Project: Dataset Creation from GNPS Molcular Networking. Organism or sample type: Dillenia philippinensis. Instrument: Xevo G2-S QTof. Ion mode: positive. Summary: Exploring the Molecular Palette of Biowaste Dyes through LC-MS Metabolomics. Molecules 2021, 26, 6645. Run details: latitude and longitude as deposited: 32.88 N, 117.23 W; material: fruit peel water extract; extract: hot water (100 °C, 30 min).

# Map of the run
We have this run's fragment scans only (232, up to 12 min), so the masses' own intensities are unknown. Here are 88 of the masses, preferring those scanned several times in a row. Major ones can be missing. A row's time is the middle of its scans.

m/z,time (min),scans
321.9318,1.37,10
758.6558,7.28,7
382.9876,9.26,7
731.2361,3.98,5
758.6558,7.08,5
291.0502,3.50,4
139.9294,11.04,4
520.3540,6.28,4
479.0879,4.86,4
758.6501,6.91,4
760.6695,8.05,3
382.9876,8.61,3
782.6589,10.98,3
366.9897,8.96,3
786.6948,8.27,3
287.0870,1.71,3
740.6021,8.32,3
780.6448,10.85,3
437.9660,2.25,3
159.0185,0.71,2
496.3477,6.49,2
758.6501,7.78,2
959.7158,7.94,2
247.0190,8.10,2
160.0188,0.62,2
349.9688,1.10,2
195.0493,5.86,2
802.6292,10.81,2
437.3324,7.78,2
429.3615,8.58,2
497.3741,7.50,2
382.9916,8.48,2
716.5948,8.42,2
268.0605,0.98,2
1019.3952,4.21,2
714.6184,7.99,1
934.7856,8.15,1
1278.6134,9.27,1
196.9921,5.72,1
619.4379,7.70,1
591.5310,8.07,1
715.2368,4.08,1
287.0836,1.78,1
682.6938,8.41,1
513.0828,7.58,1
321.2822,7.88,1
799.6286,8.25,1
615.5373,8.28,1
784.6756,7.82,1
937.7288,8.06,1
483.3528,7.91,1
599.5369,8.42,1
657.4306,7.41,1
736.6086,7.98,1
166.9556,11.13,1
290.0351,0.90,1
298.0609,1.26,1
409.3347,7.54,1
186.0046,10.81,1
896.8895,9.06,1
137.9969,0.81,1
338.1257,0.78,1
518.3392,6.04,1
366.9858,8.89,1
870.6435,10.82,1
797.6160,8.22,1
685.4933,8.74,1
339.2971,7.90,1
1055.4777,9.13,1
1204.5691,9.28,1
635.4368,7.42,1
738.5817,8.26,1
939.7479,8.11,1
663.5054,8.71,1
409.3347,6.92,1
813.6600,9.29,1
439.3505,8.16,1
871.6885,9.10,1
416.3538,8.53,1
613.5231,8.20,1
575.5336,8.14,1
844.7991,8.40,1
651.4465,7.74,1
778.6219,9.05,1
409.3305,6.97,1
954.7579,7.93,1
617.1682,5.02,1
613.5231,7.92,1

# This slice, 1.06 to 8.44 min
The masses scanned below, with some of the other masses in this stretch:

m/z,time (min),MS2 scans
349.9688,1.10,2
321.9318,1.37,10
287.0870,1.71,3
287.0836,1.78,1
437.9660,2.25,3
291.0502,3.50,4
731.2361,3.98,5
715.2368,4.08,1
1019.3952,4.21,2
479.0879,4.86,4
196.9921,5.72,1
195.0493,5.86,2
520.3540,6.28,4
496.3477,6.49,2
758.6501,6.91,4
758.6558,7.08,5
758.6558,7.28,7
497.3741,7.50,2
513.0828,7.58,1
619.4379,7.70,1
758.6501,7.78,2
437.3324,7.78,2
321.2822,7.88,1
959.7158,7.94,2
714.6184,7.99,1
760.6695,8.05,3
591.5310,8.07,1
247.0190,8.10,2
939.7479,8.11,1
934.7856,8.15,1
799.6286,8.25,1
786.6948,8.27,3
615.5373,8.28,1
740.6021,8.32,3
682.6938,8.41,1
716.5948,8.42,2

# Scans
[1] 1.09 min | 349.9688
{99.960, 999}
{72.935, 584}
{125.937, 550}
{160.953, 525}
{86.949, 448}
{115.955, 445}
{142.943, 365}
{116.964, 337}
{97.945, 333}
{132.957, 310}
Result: Likely inorganic or metal-containing ion. This scan alone may not settle the call.

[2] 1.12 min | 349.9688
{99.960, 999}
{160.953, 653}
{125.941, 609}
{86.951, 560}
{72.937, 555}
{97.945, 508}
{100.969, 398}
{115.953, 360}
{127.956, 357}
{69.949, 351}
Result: Likely inorganic or metal-containing ion. This scan alone may not settle the call.

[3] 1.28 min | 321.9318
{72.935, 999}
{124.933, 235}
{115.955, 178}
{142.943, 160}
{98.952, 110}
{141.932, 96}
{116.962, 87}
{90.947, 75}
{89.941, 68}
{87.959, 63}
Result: Likely inorganic or metal-containing ion.

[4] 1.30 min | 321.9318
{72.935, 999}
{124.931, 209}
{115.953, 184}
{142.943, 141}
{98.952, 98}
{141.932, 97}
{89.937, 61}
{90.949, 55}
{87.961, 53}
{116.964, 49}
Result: Likely inorganic or metal-containing ion.

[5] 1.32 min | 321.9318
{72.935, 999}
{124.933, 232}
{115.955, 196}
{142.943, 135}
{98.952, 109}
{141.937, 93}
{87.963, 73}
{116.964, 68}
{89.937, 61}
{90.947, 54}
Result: Likely inorganic or metal-containing ion.

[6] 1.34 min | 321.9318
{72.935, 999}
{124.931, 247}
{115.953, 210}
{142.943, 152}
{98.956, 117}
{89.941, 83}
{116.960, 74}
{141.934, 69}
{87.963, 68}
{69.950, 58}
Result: Likely inorganic or metal-containing ion.

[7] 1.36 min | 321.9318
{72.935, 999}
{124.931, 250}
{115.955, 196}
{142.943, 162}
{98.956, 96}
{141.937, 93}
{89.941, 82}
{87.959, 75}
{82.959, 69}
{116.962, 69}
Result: Likely inorganic or metal-containing ion.

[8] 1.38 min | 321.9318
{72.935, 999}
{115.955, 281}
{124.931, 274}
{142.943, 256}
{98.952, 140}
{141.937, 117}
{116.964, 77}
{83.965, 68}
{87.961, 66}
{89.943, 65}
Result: Likely inorganic or metal-containing ion.

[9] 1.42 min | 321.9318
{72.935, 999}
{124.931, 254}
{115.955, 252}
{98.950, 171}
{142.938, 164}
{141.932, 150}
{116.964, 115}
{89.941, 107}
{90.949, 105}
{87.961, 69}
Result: Likely inorganic or metal-containing ion.

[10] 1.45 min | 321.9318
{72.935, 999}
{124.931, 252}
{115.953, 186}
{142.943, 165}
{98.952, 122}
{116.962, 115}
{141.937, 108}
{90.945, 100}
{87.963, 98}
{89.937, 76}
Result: Likely inorganic or metal-containing ion.

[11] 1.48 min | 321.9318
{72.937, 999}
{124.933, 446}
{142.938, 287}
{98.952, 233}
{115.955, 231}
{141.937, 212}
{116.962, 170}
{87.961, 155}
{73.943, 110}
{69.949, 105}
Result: Likely inorganic or metal-containing ion.

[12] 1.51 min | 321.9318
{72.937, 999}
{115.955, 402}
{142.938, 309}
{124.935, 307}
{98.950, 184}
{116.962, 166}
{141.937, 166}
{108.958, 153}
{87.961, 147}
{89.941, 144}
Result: Likely inorganic or metal-containing ion. This scan alone may not settle the call.

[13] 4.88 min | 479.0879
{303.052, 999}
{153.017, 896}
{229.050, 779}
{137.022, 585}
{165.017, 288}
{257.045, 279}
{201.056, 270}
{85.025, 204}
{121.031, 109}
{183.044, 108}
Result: The ion is C21H19O13+.
Peak assignments:
  137.022 C7H5O3+
  153.017 C7H5O4+
  165.017 C8H5O4+
  183.044 C12H7O2+
  201.056 C12H9O3+
  229.050 C13H9O4+
  257.045 C14H9O5+

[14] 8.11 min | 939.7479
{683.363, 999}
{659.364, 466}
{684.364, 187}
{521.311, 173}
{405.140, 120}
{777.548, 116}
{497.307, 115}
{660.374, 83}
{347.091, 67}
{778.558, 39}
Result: Tentative composition C60H100NaO6+. This ion alone may not settle the call. Some main peaks are unassigned, so the spectrum may be mixed.

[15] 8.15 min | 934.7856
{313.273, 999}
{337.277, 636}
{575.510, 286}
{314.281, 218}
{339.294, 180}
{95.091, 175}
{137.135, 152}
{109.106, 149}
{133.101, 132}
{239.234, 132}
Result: Tentative composition C60H104NO6+.
Peak assignments:
  133.101 C10H13+
  239.234 C16H31O+
  313.273 C19H37O3+
  314.281 C22H36N+
  575.510 C41H67O+

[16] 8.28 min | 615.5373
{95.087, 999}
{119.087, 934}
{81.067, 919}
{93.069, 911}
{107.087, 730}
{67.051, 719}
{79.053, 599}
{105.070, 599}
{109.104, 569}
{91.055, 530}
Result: Tentative composition C40H71O4+.

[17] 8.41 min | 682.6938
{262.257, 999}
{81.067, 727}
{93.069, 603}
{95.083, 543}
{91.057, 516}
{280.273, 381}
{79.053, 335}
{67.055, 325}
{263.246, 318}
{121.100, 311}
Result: Likely inorganic or metal-containing ion. This scan alone may not settle the call.

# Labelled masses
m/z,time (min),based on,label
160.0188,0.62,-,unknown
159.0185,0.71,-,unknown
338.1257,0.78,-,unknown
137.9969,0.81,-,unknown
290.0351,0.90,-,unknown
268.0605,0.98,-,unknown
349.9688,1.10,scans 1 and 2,probably an inorganic or metal-containing ion
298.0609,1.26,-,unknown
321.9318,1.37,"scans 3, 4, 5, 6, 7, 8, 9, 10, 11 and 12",probably an inorganic or metal-containing ion
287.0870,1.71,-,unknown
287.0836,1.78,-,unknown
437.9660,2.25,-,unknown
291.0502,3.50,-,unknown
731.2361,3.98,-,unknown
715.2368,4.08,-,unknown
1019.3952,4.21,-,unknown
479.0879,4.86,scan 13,C21H19O13+
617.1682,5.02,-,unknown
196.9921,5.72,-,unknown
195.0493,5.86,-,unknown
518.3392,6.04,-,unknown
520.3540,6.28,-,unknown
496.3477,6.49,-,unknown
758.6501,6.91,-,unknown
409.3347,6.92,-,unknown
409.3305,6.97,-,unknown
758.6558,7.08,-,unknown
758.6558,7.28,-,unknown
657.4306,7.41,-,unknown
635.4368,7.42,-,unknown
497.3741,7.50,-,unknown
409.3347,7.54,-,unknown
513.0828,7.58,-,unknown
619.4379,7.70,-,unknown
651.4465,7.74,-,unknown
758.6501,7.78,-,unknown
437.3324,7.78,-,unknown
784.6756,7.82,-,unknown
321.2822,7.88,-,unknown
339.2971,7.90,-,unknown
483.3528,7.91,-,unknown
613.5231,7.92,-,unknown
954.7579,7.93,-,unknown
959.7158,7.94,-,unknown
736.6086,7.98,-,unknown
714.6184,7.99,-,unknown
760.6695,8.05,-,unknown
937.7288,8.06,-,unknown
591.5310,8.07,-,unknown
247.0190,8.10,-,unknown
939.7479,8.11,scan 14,tentatively C60H100NaO6+ (the spectrum may be mixed)
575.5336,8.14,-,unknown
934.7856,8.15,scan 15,tentatively C60H104NO6+
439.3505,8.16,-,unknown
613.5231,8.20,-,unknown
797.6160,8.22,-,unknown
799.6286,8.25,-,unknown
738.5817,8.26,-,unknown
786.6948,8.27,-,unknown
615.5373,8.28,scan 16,tentatively C40H71O4+
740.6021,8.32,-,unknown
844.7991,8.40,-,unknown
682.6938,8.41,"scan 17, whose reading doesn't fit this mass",unknown
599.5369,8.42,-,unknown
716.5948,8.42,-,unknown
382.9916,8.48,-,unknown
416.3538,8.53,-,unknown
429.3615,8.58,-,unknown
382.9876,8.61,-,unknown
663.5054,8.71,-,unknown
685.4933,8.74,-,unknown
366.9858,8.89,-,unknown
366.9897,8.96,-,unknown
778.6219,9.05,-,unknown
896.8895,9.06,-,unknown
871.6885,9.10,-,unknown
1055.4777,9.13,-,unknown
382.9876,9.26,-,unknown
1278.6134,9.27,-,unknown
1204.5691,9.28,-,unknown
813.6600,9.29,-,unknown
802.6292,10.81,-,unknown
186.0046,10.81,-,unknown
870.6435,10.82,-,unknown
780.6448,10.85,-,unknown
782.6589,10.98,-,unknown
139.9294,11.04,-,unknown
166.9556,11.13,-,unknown